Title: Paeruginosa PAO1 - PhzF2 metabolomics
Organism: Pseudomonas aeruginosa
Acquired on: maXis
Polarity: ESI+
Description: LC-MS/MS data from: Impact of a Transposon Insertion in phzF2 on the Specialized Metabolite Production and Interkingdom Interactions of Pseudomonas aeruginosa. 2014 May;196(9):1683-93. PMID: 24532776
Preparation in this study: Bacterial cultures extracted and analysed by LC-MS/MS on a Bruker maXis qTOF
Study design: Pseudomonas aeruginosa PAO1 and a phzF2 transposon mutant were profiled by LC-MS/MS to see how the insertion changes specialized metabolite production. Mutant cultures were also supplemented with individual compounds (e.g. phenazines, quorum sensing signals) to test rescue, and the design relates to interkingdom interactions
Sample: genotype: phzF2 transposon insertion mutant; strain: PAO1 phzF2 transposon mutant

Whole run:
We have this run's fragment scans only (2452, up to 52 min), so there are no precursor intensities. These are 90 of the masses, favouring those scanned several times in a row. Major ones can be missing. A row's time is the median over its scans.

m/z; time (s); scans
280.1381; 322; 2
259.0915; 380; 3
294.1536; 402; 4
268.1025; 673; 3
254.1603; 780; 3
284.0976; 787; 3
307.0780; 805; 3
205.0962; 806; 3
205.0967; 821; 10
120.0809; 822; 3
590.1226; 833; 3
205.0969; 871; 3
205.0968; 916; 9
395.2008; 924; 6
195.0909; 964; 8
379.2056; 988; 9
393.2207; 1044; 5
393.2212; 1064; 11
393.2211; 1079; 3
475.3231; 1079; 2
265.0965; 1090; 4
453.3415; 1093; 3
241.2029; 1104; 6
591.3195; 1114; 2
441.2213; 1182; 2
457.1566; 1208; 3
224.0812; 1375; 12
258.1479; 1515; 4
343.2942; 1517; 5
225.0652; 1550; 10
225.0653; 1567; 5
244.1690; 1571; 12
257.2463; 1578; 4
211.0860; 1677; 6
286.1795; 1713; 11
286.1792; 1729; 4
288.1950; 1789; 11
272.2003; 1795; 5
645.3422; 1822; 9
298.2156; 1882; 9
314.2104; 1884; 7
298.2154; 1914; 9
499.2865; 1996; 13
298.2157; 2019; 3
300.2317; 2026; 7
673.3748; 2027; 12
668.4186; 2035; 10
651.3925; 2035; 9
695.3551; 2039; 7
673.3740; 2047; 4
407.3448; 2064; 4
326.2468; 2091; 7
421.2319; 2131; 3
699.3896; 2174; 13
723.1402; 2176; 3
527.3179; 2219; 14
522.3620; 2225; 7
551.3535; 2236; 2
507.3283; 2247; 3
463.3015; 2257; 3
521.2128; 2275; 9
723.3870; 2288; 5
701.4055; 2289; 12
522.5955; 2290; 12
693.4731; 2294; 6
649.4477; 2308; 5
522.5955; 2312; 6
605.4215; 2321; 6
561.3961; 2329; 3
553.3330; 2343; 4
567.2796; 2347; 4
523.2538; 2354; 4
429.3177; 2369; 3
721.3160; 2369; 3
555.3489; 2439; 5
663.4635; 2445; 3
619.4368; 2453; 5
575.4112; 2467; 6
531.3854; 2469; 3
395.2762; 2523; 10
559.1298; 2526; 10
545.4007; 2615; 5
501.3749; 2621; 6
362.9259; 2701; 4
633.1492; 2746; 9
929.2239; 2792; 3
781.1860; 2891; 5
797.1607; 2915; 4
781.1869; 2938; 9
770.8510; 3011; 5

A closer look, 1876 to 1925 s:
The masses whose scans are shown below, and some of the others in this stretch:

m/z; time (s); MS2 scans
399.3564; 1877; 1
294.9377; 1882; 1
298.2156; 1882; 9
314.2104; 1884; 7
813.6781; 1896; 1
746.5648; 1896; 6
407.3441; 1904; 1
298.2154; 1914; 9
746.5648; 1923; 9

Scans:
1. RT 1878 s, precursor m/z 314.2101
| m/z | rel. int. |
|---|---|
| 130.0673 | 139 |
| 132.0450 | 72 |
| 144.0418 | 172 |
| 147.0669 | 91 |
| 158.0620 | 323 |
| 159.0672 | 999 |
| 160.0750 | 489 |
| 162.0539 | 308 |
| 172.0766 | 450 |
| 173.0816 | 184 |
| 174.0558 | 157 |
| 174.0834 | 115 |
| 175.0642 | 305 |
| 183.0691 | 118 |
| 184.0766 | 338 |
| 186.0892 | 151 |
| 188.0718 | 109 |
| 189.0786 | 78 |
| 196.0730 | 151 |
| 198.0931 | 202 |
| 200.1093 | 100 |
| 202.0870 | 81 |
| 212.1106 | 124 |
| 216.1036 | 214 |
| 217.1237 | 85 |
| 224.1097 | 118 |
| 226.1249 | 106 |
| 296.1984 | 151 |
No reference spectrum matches. Tentative formulas, best first: C15H28N3O4+ 0.32. Losses from the precursor: H2O to 296.1984.

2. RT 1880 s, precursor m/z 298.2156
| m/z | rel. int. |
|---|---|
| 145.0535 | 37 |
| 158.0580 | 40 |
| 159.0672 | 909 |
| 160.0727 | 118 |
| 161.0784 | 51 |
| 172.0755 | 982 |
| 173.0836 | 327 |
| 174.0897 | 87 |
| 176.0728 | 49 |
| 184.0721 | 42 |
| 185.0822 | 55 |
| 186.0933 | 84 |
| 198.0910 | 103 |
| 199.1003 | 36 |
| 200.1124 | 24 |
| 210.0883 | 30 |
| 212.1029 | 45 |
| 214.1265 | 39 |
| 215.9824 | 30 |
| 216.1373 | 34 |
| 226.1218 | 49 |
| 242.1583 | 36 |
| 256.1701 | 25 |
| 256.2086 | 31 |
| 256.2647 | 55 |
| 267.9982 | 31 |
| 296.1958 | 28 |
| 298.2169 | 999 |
[M+H]+ of C20H27NO; a weak lead is CCCCCCCCC=CCc1cc(=O)c2ccccc2[nH]1 or something close to it. Confidence 0.52. Class: Quinolines and derivatives.
Peak assignments: m/z 298.2169 C20H28NO+ (precursor); m/z 226.1218 C15H16NO+ loss of C5H12; m/z 198.0910 C13H12NO+ loss of C7H16; m/z 186.0933 C12H12NO+ loss of C8H16; m/z 172.0755 C11H10NO+ loss of C9H18

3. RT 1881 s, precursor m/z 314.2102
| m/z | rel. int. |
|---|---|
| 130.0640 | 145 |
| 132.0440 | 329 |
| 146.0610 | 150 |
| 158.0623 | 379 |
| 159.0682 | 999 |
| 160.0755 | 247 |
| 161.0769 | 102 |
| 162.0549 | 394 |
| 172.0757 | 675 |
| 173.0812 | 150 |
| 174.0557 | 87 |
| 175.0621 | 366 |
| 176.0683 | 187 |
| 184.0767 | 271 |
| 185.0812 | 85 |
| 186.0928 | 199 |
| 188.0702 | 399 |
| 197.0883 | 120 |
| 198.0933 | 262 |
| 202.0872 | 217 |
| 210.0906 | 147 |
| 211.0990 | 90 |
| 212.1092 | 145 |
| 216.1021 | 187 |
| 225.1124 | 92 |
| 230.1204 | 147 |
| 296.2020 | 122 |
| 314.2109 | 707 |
Likely formula C20H27NO2 ([M+H]+, ion C20H28NO2+). Confidence 0.90. Class: Quinolines and derivatives.
Peak assignments: m/z 314.2109 C20H28NO2+ (precursor); m/z 296.2020 C20H26NO+ loss of H2O; m/z 216.1021 C13H14NO2+ loss of C7H14; m/z 212.1092 C14H14NO+ loss of C6H14O; m/z 202.0872 C12H12NO2+ loss of C8H16; m/z 198.0933 C13H12NO+ loss of C7H16O; m/z 188.0702 C11H10NO2+ loss of C9H18; m/z 186.0928 C12H12NO+ loss of C8H16O; m/z 184.0767 C12H10NO+ loss of C8H18O; m/z 174.0557 C10H8NO2+ loss of C10H20; m/z 172.0757 C11H10NO+ loss of C9H18O; m/z 162.0549 C9H8NO2+ loss of C11H20; m/z 160.0755 C10H10NO+ loss of C10H18O; m/z 146.0610 C9H8NO+ loss of C11H20O; m/z 132.0440 C8H6NO+ loss of C12H22O; m/z 130.0640 C9H8N+ loss of C11H20O2

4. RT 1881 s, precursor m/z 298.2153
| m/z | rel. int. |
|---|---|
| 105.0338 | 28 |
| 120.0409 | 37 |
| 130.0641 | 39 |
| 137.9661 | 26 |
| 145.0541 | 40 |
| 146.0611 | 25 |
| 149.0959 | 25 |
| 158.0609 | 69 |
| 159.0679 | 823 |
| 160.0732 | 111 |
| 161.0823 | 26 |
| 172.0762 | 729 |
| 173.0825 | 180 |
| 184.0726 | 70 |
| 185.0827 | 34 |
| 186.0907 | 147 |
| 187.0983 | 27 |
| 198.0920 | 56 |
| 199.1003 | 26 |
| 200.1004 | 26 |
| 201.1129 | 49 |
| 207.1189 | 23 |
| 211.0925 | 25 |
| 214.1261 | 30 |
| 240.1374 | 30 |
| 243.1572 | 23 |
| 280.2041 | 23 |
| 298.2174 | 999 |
[M+H]+ of C20H27NO; a weak lead is CCCCCCCCC=CCc1cc(=O)c2ccccc2[nH]1 or something close to it. Confidence 0.52. Class: Quinolines and derivatives.
Peak assignments: m/z 298.2174 C20H28NO+ (precursor); m/z 198.0920 C13H12NO+ loss of C7H16; m/z 186.0907 C12H12NO+ loss of C8H16; m/z 172.0762 C11H10NO+ loss of C9H18; m/z 158.0609 C10H8NO+ loss of C10H20; m/z 130.0641 C9H8N+ loss of C11H20O

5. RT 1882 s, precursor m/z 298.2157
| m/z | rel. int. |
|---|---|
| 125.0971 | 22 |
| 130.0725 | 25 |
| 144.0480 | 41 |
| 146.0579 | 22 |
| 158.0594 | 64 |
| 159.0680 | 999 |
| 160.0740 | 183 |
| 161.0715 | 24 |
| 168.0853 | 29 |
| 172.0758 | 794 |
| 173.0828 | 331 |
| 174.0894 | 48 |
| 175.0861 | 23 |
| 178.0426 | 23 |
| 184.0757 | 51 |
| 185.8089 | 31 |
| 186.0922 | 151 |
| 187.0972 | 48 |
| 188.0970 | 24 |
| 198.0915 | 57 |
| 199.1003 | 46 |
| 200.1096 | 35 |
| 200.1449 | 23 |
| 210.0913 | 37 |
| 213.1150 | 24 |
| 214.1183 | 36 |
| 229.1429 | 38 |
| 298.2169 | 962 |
[M+H]+ of C20H27NO; a weak lead is CCCCCCCCC=CCc1cc(=O)c2ccccc2[nH]1 or something close to it. Confidence 0.52. Class: Quinolines and derivatives.
Peak assignments: m/z 298.2169 C20H28NO+ (precursor); m/z 198.0915 C13H12NO+ loss of C7H16; m/z 186.0922 C12H12NO+ loss of C8H16; m/z 184.0757 C12H10NO+ loss of C8H18; m/z 172.0758 C11H10NO+ loss of C9H18; m/z 158.0594 C10H8NO+ loss of C10H20

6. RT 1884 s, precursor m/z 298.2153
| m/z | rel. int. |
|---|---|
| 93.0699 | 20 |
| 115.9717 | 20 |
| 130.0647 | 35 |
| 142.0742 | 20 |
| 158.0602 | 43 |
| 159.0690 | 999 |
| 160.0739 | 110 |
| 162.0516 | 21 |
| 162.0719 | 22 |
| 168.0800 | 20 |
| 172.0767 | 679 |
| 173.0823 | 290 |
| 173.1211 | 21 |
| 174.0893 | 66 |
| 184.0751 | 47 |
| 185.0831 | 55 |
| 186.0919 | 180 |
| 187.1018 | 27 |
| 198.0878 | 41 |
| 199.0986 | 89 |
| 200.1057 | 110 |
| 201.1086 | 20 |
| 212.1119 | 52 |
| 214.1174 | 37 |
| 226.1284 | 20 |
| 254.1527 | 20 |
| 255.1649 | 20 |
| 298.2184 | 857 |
[M+H]+ of C20H27NO; a weak lead is CCCCCCCCC=CCc1cc(=O)c2ccccc2[nH]1 or something close to it. Confidence 0.52. Class: Quinolines and derivatives.
Peak assignments: m/z 298.2184 C20H28NO+ (precursor); m/z 200.1057 C13H14NO+ loss of C7H14; m/z 186.0919 C12H12NO+ loss of C8H16; m/z 184.0751 C12H10NO+ loss of C8H18; m/z 172.0767 C11H10NO+ loss of C9H18; m/z 158.0602 C10H8NO+ loss of C10H20

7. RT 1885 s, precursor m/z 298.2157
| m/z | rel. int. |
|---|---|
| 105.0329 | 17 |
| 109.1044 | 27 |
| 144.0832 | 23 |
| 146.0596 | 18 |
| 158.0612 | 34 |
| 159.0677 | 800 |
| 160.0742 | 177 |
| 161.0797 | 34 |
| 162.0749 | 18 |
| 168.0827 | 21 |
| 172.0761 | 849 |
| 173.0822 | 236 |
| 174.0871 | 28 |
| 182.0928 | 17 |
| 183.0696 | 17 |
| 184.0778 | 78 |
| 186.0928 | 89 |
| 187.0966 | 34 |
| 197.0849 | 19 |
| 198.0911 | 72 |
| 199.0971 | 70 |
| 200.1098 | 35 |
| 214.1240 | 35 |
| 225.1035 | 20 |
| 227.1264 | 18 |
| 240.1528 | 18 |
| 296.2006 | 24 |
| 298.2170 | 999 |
[M+H]+ of C20H27NO; a weak lead is CCCCCCCCC=CCc1cc(=O)c2ccccc2[nH]1 or something close to it. Confidence 0.52. Class: Quinolines and derivatives.
Peak assignments: m/z 298.2170 C20H28NO+ (precursor); m/z 214.1240 C14H16NO+ loss of C6H12; m/z 198.0911 C13H12NO+ loss of C7H16; m/z 186.0928 C12H12NO+ loss of C8H16; m/z 172.0761 C11H10NO+ loss of C9H18; m/z 158.0612 C10H8NO+ loss of C10H20

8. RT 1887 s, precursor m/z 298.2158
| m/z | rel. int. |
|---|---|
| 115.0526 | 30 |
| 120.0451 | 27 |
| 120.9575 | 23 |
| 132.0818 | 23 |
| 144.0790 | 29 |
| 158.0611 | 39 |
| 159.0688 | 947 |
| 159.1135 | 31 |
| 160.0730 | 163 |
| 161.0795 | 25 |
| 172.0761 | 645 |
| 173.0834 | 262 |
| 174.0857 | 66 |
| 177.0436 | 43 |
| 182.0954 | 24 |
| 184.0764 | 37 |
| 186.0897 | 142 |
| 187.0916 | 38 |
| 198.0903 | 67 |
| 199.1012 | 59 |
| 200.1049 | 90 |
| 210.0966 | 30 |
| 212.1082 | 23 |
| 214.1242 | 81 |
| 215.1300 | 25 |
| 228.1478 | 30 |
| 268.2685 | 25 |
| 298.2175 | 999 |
[M+H]+ of C20H27NO; a weak lead is CCCCCCCCC=CCc1cc(=O)c2ccccc2[nH]1 or something close to it. Confidence 0.52. Class: Quinolines and derivatives.
Peak assignments: m/z 298.2175 C20H28NO+ (precursor); m/z 214.1242 C14H16NO+ loss of C6H12; m/z 198.0903 C13H12NO+ loss of C7H16; m/z 186.0897 C12H12NO+ loss of C8H16; m/z 172.0761 C11H10NO+ loss of C9H18; m/z 158.0611 C10H8NO+ loss of C10H20

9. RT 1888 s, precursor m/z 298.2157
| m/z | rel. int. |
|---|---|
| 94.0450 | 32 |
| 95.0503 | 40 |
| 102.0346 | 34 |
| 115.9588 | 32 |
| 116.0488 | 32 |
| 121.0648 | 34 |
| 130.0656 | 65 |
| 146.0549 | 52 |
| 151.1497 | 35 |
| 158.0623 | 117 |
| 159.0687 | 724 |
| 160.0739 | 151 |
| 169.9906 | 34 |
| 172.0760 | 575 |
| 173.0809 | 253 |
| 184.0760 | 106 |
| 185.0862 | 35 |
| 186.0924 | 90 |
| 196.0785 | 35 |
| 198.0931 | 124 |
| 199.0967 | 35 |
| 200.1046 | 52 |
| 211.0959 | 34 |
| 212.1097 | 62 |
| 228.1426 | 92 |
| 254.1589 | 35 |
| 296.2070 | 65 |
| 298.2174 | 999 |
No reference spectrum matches. Formula: undetermined. By mass alone: 130.0656 C9H8N+, 95.0503 C6H7O+.

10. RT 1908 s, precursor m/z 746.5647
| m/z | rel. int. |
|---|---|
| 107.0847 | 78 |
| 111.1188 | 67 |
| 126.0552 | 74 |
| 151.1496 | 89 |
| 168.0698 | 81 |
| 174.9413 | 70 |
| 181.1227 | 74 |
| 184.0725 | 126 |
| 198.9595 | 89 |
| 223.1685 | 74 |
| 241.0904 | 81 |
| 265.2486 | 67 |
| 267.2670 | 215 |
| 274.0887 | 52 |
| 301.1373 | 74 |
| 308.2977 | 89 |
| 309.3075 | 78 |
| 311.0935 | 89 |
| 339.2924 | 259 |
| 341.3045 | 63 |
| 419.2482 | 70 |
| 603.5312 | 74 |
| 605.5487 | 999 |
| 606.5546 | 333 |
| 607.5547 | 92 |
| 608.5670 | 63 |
Composition C41H81NO8P+; not identified further. Confidence 1.00. Class: Glycerophospholipids.
Peak assignments: m/z 605.5487 C39H73O4+ loss of C2H8NO4P; m/z 341.3045 C21H41O3+; m/z 308.2977 C20H38NO+; m/z 267.2670 C18H35O+; m/z 223.1685 C14H23O2+; m/z 184.0725 C5H15NO4P+; m/z 181.1227 C11H17O2+; m/z 174.9413 C4O6P+; m/z 151.1496 C11H19+; m/z 126.0552 C6H8NO2+; m/z 107.0847 C8H11+

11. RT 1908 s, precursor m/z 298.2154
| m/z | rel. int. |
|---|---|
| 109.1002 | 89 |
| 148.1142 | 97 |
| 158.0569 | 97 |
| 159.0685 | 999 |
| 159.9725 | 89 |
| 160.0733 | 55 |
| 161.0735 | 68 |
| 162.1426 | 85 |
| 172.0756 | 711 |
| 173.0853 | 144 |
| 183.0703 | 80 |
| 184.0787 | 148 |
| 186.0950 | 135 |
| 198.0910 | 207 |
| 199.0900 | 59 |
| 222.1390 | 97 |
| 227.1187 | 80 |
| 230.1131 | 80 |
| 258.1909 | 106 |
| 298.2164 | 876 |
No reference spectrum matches. Tentative formulas, best first: C20H28NO+ 0.34.

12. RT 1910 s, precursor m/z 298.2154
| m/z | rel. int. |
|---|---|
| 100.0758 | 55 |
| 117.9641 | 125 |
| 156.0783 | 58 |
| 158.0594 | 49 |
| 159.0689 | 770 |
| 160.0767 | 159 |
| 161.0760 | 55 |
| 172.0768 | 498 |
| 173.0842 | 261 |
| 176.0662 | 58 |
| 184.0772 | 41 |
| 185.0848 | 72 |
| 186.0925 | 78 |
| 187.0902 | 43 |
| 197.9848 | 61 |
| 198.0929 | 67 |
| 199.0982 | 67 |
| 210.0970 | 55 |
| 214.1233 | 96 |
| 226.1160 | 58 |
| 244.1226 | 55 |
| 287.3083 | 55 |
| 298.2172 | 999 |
[M+H]+ of C20H27NO; a weak lead is CCCCCCCCC=CCc1cc(=O)c2ccccc2[nH]1 or something close to it. Confidence 0.51. Class: Quinolines and derivatives.
Peak assignments: m/z 298.2172 C20H28NO+ (precursor); m/z 214.1233 C14H16NO+ loss of C6H12; m/z 198.0929 C13H12NO+ loss of C7H16; m/z 186.0925 C12H12NO+ loss of C8H16; m/z 184.0772 C12H10NO+ loss of C8H18; m/z 172.0768 C11H10NO+ loss of C9H18; m/z 160.0767 C10H10NO+ loss of C10H18; m/z 158.0594 C10H8NO+ loss of C10H20; m/z 100.0758 C5H10NO+ loss of C15H18

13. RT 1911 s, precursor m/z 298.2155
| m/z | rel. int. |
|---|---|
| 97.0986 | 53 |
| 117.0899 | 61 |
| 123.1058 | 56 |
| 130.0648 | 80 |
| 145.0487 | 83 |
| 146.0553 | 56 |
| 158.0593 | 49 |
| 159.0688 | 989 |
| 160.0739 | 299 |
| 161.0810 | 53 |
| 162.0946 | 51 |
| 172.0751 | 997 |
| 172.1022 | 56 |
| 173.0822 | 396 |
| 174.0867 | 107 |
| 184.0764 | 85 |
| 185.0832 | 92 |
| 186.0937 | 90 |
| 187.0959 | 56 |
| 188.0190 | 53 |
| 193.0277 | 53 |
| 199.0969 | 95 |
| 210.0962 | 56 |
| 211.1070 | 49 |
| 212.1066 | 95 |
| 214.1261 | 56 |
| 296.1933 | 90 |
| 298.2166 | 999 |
[M+H]+ of C20H27NO; a weak lead is CCCCCCCCC=CCc1cc(=O)c2ccccc2[nH]1 or something close to it. Confidence 0.51. Class: Quinolines and derivatives.
Peak assignments: m/z 298.2166 C20H28NO+ (precursor); m/z 212.1066 C14H14NO+ loss of C6H14; m/z 184.0764 C12H10NO+ loss of C8H18; m/z 172.0751 C11H10NO+ loss of C9H18; m/z 158.0593 C10H8NO+ loss of C10H20; m/z 130.0648 C9H8N+ loss of C11H20O

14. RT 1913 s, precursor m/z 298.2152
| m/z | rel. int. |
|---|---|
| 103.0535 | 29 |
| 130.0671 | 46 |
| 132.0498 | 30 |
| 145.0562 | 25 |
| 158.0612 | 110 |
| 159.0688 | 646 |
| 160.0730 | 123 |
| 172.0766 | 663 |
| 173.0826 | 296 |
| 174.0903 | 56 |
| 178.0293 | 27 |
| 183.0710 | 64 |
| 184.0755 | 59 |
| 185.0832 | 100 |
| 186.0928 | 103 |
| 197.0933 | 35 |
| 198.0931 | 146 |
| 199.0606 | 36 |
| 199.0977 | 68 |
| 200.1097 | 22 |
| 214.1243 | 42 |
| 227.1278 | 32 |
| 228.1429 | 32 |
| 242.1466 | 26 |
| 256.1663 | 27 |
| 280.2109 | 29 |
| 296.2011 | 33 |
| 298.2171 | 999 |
[M+H]+ of C20H27NO; a weak lead is CCCCCCCCC=CCc1cc(=O)c2ccccc2[nH]1 or something close to it. Confidence 0.52. Class: Quinolines and derivatives.
Peak assignments: m/z 298.2171 C20H28NO+ (precursor); m/z 214.1243 C14H16NO+ loss of C6H12; m/z 198.0931 C13H12NO+ loss of C7H16; m/z 186.0928 C12H12NO+ loss of C8H16; m/z 184.0755 C12H10NO+ loss of C8H18; m/z 174.0903 C11H12NO+ loss of C9H16; m/z 172.0766 C11H10NO+ loss of C9H18; m/z 158.0612 C10H8NO+ loss of C10H20; m/z 103.0535 C8H7+ loss of C12H21NO

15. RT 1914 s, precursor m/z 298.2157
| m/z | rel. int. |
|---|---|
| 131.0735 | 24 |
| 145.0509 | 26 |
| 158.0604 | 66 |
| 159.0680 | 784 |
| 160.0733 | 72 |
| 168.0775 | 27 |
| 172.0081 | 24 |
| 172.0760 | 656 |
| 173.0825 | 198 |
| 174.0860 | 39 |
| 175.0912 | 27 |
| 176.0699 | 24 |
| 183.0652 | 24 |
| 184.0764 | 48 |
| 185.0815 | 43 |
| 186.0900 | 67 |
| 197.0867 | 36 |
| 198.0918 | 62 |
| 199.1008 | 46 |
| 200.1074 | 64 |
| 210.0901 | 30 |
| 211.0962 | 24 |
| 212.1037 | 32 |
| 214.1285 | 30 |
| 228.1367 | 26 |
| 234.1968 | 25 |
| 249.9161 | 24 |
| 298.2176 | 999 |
[M+H]+ of C20H27NO; a weak lead is CCCCCCCCC=CCc1cc(=O)c2ccccc2[nH]1 or something close to it. Confidence 0.52. Class: Quinolines and derivatives.
Peak assignments: m/z 298.2176 C20H28NO+ (precursor); m/z 200.1074 C13H14NO+ loss of C7H14; m/z 198.0918 C13H12NO+ loss of C7H16; m/z 186.0900 C12H12NO+ loss of C8H16; m/z 184.0764 C12H10NO+ loss of C8H18; m/z 172.0760 C11H10NO+ loss of C9H18; m/z 158.0604 C10H8NO+ loss of C10H20

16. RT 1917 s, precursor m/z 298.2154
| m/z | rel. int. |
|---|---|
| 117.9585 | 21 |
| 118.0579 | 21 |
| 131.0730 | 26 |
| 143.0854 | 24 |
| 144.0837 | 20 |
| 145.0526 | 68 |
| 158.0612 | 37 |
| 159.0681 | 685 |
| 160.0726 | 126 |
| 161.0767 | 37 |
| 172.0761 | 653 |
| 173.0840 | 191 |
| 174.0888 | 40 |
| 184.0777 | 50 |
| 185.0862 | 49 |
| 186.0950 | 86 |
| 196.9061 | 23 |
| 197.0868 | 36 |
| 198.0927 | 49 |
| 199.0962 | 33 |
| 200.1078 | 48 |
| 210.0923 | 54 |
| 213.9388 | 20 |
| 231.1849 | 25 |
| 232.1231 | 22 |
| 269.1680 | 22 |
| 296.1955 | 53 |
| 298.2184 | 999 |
[M+H]+ of C20H27NO; a weak lead is CCCCCCCCC=CCc1cc(=O)c2ccccc2[nH]1 or something close to it. Confidence 0.52. Class: Quinolines and derivatives.
Peak assignments: m/z 298.2184 C20H28NO+ (precursor); m/z 200.1078 C13H14NO+ loss of C7H14; m/z 198.0927 C13H12NO+ loss of C7H16; m/z 184.0777 C12H10NO+ loss of C8H18; m/z 172.0761 C11H10NO+ loss of C9H18; m/z 158.0612 C10H8NO+ loss of C10H20

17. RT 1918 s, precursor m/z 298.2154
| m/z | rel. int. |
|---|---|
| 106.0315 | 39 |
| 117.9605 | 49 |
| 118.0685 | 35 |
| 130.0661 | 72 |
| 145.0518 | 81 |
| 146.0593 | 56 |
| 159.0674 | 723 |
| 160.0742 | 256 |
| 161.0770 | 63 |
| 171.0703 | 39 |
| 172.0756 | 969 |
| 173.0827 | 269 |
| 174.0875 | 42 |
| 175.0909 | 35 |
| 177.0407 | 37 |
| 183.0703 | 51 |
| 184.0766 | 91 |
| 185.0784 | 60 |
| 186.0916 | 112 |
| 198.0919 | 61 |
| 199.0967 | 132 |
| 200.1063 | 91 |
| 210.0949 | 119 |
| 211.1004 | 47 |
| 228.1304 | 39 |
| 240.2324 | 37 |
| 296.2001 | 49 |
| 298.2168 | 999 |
[M+H]+ of C20H27NO; a weak lead is CCCCCCCCC=CCc1cc(=O)c2ccccc2[nH]1 or something close to it. Confidence 0.51. Class: Quinolines and derivatives.
Peak assignments: m/z 298.2168 C20H28NO+ (precursor); m/z 200.1063 C13H14NO+ loss of C7H14; m/z 198.0919 C13H12NO+ loss of C7H16; m/z 186.0916 C12H12NO+ loss of C8H16; m/z 184.0766 C12H10NO+ loss of C8H18; m/z 172.0756 C11H10NO+ loss of C9H18; m/z 160.0742 C10H10NO+ loss of C10H18; m/z 146.0593 C9H8NO+ loss of C11H20; m/z 130.0661 C9H8N+ loss of C11H20O

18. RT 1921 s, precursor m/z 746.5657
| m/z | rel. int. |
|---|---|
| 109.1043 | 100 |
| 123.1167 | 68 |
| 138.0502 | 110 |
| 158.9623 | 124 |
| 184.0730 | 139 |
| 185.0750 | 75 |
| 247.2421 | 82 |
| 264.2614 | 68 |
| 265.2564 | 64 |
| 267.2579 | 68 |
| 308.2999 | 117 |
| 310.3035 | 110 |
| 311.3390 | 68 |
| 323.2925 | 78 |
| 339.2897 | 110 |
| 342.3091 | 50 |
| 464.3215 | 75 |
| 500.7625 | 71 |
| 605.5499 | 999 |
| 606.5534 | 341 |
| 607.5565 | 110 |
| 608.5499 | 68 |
Composition C41H81NO8P+; not identified further. Confidence 0.94. Class: Glycerophospholipids. This scan alone may not settle the call.
Peak assignments: m/z 605.5499 C39H73O4+ loss of C2H8NO4P; m/z 339.2897 C21H39O3+; m/z 323.2925 C21H39O2+; m/z 247.2421 C18H31+; m/z 184.0730 C5H15NO4P+; m/z 123.1167 C9H15+

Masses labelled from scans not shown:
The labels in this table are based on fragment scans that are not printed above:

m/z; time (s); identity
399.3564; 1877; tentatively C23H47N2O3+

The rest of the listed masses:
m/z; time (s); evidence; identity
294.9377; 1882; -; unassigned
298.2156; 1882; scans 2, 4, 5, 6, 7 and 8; tentatively CCCCCCCCC=CCc1cc(=O)c2ccccc2[nH]1 or an isomer, C20H27NO [M+H]+
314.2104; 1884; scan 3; probably C20H27NO2 [M+H]+
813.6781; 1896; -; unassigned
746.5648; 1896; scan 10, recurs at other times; C41H81NO8P+ (perhaps background, or a peak's tail)
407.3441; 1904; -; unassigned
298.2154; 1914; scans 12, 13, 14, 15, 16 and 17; tentatively CCCCCCCCC=CCc1cc(=O)c2ccccc2[nH]1 or an isomer, C20H27NO [M+H]+
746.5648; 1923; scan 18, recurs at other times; probably C41H81NO8P+ (perhaps background, or a peak's tail)